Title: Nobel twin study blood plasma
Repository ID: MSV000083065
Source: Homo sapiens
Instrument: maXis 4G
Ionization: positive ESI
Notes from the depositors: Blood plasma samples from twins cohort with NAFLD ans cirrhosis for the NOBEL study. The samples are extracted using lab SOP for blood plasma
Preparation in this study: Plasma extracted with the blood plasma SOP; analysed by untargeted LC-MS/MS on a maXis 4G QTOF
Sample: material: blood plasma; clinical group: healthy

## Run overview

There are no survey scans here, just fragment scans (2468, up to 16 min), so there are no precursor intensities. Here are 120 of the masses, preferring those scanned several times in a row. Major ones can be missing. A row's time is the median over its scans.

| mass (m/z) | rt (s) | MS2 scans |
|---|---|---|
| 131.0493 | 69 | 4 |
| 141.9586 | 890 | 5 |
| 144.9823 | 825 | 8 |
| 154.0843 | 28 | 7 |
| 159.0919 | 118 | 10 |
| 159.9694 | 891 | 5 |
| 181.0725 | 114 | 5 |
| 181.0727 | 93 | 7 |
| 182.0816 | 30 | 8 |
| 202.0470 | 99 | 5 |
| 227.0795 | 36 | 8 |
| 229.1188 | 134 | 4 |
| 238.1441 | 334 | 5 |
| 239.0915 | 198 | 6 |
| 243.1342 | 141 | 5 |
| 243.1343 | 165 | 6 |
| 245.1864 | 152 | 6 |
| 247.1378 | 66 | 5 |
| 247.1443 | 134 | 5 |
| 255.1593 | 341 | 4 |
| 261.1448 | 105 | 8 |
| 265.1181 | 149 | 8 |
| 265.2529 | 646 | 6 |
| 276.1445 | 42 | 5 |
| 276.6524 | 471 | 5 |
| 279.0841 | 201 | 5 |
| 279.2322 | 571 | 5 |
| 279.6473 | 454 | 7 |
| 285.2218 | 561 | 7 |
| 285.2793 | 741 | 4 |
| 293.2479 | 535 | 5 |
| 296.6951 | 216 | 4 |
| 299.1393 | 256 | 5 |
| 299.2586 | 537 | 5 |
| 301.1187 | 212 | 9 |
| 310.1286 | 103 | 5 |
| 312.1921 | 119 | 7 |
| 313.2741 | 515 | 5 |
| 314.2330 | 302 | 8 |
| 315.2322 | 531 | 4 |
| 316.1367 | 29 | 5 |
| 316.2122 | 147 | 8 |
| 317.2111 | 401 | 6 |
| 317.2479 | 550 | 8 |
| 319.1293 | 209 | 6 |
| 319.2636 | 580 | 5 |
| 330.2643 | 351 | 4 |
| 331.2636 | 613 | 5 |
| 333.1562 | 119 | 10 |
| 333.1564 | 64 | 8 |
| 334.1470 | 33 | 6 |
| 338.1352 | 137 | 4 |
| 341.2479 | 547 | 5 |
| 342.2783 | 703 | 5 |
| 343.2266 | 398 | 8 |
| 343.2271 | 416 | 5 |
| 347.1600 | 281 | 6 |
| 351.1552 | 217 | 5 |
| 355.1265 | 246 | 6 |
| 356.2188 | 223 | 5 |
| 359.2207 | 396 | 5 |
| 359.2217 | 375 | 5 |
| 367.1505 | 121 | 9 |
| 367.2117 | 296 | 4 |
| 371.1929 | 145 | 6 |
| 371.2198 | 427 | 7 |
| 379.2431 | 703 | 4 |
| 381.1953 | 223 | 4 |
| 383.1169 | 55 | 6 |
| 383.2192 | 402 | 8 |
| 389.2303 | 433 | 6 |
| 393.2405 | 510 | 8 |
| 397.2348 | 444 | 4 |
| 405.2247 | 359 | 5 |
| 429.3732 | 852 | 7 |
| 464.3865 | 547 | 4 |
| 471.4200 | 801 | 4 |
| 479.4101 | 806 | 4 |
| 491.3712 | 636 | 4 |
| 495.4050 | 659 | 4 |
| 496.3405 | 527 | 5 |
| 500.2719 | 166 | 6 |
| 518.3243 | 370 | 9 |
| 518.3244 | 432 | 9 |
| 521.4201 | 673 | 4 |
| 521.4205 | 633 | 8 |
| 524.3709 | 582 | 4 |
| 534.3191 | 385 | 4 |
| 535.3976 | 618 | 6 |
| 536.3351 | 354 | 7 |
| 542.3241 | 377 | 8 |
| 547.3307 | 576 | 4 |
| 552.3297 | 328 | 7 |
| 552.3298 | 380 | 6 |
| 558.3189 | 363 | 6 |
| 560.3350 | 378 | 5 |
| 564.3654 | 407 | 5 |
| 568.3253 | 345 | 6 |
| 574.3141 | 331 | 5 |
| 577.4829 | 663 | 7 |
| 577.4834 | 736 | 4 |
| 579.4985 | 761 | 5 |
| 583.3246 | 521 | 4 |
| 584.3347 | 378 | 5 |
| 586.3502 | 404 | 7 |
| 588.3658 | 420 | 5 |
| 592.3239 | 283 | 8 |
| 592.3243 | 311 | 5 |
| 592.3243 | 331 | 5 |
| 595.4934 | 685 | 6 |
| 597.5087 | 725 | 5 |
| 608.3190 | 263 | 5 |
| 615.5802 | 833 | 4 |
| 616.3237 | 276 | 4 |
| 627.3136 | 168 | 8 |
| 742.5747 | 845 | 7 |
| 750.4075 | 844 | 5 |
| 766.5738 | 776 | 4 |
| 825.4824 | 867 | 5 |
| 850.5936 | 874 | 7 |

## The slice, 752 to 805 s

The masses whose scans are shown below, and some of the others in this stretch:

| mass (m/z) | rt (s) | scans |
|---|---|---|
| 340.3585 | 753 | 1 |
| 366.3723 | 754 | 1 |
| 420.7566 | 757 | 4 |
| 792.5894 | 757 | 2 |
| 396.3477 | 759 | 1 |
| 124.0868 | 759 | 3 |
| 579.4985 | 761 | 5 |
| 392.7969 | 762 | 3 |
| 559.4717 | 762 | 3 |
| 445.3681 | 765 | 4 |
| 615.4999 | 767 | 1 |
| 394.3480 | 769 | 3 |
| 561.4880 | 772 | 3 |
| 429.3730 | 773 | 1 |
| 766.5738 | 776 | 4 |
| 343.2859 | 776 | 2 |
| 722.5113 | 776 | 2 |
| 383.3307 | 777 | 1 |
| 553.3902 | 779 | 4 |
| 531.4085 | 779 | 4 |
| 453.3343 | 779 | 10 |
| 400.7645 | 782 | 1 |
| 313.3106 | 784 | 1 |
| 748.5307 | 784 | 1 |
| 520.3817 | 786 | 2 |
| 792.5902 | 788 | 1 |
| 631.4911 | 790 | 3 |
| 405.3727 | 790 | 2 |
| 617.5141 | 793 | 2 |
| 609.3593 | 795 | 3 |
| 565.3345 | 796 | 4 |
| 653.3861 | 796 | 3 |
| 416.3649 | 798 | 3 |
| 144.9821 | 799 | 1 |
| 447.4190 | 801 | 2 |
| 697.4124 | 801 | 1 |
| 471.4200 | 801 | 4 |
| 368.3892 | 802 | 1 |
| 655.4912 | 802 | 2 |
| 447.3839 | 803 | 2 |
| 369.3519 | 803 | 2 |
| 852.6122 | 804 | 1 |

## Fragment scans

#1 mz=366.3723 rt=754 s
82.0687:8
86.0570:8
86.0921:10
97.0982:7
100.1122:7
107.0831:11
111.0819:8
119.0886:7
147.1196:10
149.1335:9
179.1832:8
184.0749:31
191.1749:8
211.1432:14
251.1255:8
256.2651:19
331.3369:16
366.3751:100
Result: By mass alone: 100.1122 C6H14N+. No confident formula. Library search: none.

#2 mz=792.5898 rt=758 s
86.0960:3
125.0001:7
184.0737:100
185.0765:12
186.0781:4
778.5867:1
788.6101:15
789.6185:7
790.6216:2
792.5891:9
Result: ether phosphatidylcholine; PC O-38:6; C46H82NO7P; [M+H]+.
Peak formulas, by exact mass:
  m/z 125.0001 C2H6O4P+
  m/z 184.0737 C5H15NO4P+
  m/z 792.5891 precursor

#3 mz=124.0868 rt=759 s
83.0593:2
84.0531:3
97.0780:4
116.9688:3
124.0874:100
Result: Ion formula C6H10N3+; adduct and structure open. A better scan would help confirm this.

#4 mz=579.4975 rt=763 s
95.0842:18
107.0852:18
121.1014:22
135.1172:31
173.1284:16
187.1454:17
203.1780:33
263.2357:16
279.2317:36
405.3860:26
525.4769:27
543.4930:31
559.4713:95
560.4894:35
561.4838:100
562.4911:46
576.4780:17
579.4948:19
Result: Ion formula C36H67O5+; adduct and structure open. A better scan would help confirm this.

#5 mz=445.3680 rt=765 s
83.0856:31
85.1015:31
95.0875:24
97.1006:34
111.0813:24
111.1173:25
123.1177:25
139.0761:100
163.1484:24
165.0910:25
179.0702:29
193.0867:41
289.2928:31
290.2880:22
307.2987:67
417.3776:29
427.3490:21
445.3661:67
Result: Ion formula C29H49O3+; adduct and structure open.
Peak formulas, by exact mass:
  m/z 83.0856 C6H11+
  m/z 85.1015 C6H13+
  m/z 97.1006 C7H13+
  m/z 111.0813 C7H11O+
  m/z 111.1173 C8H15+
  m/z 123.1177 C9H15+
  m/z 139.0761 C8H11O2+
  m/z 163.1484 C12H19+
  m/z 165.0910 C10H13O2+
  m/z 179.0702 C10H11O3+
  m/z 193.0867 C11H13O3+
  m/z 307.2987 C21H39O+ (loss of C8H10O2)
  m/z 445.3661 precursor

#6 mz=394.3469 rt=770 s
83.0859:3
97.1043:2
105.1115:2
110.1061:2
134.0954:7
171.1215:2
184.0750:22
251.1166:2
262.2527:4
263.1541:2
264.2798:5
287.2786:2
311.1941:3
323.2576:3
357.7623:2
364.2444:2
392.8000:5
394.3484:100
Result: By mass alone: 83.0859 C6H11+. No confident formula. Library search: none.

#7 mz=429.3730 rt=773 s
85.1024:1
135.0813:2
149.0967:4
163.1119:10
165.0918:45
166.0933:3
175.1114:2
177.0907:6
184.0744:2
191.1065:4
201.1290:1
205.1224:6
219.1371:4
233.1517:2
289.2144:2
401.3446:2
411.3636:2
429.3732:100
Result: Ion C29H49O2+, likely [M+H]+ of C29H48O2; structure open. Likely class: Prenol lipids.
Peak formulas, by exact mass:
  m/z 149.0967 C10H13O+
  m/z 163.1119 C11H15O+
  m/z 165.0918 C10H13O2+
  m/z 175.1114 C12H15O+
  m/z 177.0907 C11H13O2+
  m/z 191.1065 C12H15O2+
  m/z 205.1224 C13H17O2+
  m/z 219.1371 C14H19O2+
  m/z 429.3732 precursor

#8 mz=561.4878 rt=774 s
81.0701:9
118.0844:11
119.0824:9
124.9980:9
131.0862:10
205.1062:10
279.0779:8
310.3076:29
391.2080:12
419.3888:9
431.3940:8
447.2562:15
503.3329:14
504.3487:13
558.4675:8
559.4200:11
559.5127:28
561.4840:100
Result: By mass alone: 131.0862 C10H11+, 81.0701 C6H9+. No confident formula. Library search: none.

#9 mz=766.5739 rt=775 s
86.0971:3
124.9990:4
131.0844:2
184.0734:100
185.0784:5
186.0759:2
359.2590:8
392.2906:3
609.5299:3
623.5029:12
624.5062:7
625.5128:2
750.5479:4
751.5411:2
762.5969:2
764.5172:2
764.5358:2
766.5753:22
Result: ether phosphatidylcholine; PC O-36:5; C44H80NO7P; [M+H]+.
Peak formulas, by exact mass:
  m/z 124.9990 C2H6O4P+
  m/z 184.0734 C5H15NO4P+
  m/z 359.2590 C23H35O3+
  m/z 766.5753 precursor

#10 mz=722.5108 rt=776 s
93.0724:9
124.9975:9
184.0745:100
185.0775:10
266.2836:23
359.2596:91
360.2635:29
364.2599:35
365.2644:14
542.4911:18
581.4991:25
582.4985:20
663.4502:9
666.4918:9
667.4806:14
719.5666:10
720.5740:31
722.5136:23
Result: Ion formula C41H73NO7P+; adduct and structure open. A better scan would help confirm this.

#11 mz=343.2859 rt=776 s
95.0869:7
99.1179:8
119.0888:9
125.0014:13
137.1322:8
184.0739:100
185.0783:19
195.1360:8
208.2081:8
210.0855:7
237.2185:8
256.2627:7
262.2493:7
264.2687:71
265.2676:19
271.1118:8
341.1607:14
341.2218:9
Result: By mass alone: 137.1322 C10H17+. Candidate ion formulas, none certain: C21H35N4+, score 0.08. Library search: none.

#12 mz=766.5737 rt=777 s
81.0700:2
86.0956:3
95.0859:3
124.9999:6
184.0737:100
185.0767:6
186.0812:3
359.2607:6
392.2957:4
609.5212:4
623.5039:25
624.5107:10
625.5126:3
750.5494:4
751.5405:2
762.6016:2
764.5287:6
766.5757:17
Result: [M+H]+ of PC O-36:5, C44H80NO7P (rule-based lipid annotation).
Peak formulas, by exact mass:
  m/z 124.9999 C2H6O4P+
  m/z 184.0737 C5H15NO4P+
  m/z 392.2957 C27H38NO+
  m/z 623.5039 C41H67O4+
  m/z 624.5107 C37H71NO4P+ (loss of C7H10O3)
  m/z 766.5757 precursor

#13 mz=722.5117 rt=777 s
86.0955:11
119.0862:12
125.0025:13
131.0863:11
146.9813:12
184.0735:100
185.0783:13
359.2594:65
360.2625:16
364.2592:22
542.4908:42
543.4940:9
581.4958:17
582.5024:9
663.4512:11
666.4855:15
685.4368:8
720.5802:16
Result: Ion formula C41H73NO7P+; adduct and structure open.
Peak formulas, by exact mass:
  m/z 119.0862 C9H11+
  m/z 131.0863 C10H11+
  m/z 184.0735 C5H15NO4P+
  m/z 359.2594 C23H35O3+
  m/z 582.5024 C35H69NO3P+ (loss of C6H4O4)
  m/z 666.4855 C38H69NO6P+ (loss of C3H4O)

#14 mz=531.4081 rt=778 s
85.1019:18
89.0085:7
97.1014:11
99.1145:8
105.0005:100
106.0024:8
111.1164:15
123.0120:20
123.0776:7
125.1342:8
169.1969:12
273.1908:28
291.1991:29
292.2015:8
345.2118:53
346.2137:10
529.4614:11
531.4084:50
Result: Ion C30H59O5S+, likely [M+H]+ of C30H58O5S; structure open. A better scan would help confirm this.
Peak formulas, by exact mass:
  m/z 85.1019 C6H13+
  m/z 97.1014 C7H13+
  m/z 105.0005 C3H5O2S+
  m/z 111.1164 C8H15+
  m/z 123.0120 C3H7O3S+
  m/z 291.1991 C15H31O3S+
  m/z 531.4084 precursor
Candidates for C30H58O5S [M+H]+, with the chance of each:
  Didodecyl 3,3'-sulphinylbispropionate, CCCCCCCCCCCCOC(=O)CC[S+]([O-])CCC(=O)OCCCCCCCCCCCC: 0.13
  CCCCCCCCCCCCOC(=O)CCSCCC(=O)OCCCCCCC(O)CCCCC: 0.12
  CCCCCCCCCCCCOC(=O)CCSCC(O)C(=O)OCCCCCCCCCCCC: 0.03
  none of these: 0.72

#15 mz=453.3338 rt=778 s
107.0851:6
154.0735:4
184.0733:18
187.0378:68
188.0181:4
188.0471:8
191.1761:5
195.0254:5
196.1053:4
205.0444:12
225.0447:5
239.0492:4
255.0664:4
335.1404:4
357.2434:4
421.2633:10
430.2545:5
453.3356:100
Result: Tentative composition C28H46NaO3+. Another ion of the same compound would help confirm this.

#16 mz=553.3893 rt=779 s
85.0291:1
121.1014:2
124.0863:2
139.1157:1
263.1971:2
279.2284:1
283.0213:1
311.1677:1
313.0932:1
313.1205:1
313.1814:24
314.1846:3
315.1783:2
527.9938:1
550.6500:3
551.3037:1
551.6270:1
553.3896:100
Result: Comes out with scan 14, and together they fit one molecule, C30H58O5S, as [M+H]+ there and [M+Na]+ here. Tentatively CCCCCCCCCCCCOC(=O)CCSCCC(=O)OCCCCCCC(O)CCCCC or a related isomer (C30H58O5S, [M+Na]+). Another ion of the same compound would help confirm this.
Peak formulas, by exact mass:
  m/z 85.0291 C4H5O2+
  m/z 121.1014 C9H13+
  m/z 313.1814 C15H30NaO3S+
  m/z 553.3896 precursor

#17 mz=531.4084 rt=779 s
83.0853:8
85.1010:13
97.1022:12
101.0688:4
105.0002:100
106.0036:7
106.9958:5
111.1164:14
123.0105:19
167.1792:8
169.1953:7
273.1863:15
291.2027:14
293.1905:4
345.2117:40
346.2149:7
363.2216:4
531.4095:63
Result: Comes out with scan 16, and together they fit one molecule, C30H58O5S, as [M+Na]+ there and [M+H]+ here. The ion is then C30H59O5S+.
Peak formulas, by exact mass:
  m/z 83.0853 C6H11+
  m/z 85.1010 C6H13+
  m/z 97.1022 C7H13+
  m/z 105.0002 C3H5O2S+
  m/z 111.1164 C8H15+
  m/z 123.0105 C3H7O3S+
  m/z 167.1792 C12H23+
  m/z 169.1953 C12H25+
  m/z 531.4095 precursor
Candidates for C30H58O5S [M+H]+, with the chance of each:
  Didodecyl 3,3'-sulphinylbispropionate, CCCCCCCCCCCCOC(=O)CC[S+]([O-])CCC(=O)OCCCCCCCCCCCC: 0.21
  CCCCCCCCCCCCOC(=O)CCSCCC(=O)OCCCCCCC(O)CCCCC: 0.12
  none of these: 0.67

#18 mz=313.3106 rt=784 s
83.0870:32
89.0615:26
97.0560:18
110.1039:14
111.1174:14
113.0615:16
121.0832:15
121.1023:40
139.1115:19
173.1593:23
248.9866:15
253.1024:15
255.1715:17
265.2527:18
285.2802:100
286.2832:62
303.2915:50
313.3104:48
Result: Ion formula C20H41O2+; adduct and structure open. Some main peaks are unassigned, so the spectrum may be mixed.

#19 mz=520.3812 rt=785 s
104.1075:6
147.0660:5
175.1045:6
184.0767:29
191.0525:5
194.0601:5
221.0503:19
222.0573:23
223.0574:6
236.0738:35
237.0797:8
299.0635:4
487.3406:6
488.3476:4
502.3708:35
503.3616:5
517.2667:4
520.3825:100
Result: Mass differences fit H2O to 502.3708. By mass alone: 104.1075 C5H14NO+. Often a marker: 104.1075 (choline); isomers are possible. No confident formula. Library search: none.

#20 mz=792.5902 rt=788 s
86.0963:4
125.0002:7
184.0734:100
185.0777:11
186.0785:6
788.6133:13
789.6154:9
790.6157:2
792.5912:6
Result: ether phosphatidylcholine; PC O-38:6; C46H82NO7P; [M+H]+.
Peak formulas, by exact mass:
  m/z 86.0963 C5H12N+
  m/z 125.0002 C2H6O4P+
  m/z 184.0734 C5H15NO4P+
  m/z 792.5912 precursor

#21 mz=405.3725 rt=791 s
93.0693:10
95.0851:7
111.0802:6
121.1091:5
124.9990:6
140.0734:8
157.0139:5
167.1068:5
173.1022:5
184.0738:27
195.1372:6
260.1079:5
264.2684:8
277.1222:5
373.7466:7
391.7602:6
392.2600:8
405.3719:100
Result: By mass alone: 167.1068 C10H15O2+, 111.0802 C7H11O+, 95.0851 C7H11+. No confident formula. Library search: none.

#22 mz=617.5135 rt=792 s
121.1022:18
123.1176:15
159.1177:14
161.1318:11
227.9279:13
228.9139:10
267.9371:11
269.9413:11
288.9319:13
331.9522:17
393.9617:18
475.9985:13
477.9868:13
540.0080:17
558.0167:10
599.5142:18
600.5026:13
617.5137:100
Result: Tentative composition C39H69O5+. Some main peaks are unassigned, so the spectrum may be mixed.

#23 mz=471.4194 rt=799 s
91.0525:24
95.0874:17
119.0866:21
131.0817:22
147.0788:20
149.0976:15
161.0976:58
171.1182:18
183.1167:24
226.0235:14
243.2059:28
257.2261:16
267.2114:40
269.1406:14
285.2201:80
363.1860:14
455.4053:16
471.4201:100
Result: Tentative composition C32H55O2+. Some main peaks are unassigned, so the spectrum may be mixed.

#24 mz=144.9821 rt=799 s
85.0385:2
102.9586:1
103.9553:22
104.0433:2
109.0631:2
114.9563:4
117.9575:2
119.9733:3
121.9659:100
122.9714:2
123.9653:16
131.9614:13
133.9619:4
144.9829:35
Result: Likely inorganic or metal-containing ion.

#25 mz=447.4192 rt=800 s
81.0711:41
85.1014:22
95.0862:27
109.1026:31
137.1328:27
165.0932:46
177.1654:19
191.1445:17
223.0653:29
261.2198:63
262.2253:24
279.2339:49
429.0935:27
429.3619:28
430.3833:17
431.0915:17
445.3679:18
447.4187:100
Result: By mass alone: 137.1328 C10H17+, 85.1014 C6H13+. No confident formula. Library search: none.

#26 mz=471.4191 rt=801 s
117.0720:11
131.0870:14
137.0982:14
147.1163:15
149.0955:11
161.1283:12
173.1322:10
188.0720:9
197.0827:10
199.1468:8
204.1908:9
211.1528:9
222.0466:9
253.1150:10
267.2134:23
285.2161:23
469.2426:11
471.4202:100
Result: Tentative composition C32H55O2+. A better scan would help confirm this.

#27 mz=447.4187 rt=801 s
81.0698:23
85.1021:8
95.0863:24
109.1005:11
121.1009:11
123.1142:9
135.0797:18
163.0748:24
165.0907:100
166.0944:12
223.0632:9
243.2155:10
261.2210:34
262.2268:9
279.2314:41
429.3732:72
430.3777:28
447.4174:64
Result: By mass alone: 121.1009 C9H13+, 81.0698 C6H9+. No confident formula. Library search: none.

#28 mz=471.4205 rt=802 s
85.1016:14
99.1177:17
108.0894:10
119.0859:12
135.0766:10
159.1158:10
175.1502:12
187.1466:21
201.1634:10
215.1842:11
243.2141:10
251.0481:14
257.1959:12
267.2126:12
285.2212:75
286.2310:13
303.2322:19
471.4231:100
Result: By mass alone: 119.0859 C9H11+, 85.1016 C6H13+. Candidate ion formulas, none certain: C32H55O2+, score 0.45. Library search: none.

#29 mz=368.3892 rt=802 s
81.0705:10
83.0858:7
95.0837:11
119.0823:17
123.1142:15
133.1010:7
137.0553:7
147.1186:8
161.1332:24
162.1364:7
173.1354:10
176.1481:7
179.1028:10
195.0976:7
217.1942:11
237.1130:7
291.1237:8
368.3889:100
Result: Tentative composition C24H50NO+. This spectrum alone may not be enough to confirm it.

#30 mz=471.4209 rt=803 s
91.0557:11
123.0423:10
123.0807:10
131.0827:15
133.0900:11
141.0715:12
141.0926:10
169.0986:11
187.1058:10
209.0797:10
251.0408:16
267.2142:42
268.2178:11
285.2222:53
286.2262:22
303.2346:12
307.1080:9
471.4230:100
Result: By mass alone: 123.0807 C8H11O+. No confident formula. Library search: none.

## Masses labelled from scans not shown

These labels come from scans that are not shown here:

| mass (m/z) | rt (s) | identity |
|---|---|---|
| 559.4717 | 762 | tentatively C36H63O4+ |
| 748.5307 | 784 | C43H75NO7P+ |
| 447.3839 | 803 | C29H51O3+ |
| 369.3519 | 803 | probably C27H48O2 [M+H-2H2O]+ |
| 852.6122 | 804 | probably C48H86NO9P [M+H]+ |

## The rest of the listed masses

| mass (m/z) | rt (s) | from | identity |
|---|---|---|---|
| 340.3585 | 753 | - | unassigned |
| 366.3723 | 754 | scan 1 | unassigned |
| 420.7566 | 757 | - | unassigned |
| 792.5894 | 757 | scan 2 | PC O-38:6, C46H82NO7P [M+H]+ |
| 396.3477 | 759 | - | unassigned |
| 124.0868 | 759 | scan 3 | probably C6H10N3+ |
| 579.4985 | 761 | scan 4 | probably C36H67O5+ |
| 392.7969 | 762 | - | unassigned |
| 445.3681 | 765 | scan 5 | C29H49O3+ |
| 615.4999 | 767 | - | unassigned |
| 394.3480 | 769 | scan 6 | unassigned |
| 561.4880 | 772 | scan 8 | unassigned |
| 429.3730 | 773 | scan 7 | probably C29H48O2 [M+H]+ |
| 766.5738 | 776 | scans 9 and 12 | PC O-36:5, C44H80NO7P [M+H]+ |
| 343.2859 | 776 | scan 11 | unassigned |
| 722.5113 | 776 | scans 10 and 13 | probably C41H73NO7P+ |
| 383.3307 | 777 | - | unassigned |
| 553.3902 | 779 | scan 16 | tentatively CCCCCCCCCCCCOC(=O)CCSCCC(=O)OCCCCCCC(O)CCCCC or an isomer, C30H58O5S [M+Na]+, usually a lab contaminant |
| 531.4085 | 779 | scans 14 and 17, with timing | probably [M+H]+ of the molecule that gives 553.3902 (tentatively CCCCCCCCCCCCOC(=O)CCSCCC(=O)OCCCCCCC(O)CCCCC or an isomer), usually a lab contaminant |
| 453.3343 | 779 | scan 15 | tentatively C28H46NaO3+ |
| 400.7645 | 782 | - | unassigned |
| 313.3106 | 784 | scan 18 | probably C20H41O2+ (the spectrum may be mixed) |
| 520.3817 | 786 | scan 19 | unassigned |
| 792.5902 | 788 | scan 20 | PC O-38:6, C46H82NO7P [M+H]+ |
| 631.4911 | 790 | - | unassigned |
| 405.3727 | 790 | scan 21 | unassigned |
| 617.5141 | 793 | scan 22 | tentatively C39H69O5+ (the spectrum may be mixed) |
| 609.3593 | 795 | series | probably a PEG-type polymer or detergent, one of a series with steps of C2H4O |
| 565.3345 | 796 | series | probably a PEG-type polymer or detergent, one of a series with steps of C2H4O |
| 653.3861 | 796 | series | probably a PEG-type polymer or detergent, one of a series with steps of C2H4O |
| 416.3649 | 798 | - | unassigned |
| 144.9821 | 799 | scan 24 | probably an inorganic or metal-containing ion |
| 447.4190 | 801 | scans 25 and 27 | unassigned |
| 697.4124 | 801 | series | probably a PEG-type polymer or detergent, one of a series with steps of C2H4O |
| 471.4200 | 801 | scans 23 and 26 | tentatively C32H55O2+ (the spectrum may be mixed) |
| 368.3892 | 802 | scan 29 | tentatively C24H50NO+ |
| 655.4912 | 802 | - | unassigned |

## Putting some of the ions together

- At 779 s, 2 masses probably come from one molecule, tentatively CCCCCCCCCCCCOC(=O)CCSCCC(=O)OCCCCCCC(O)CCCCC or an isomer (C30H58O5S), usually a lab contaminant: 553.3902 [M+Na]+ and 531.4085 [M+H]+.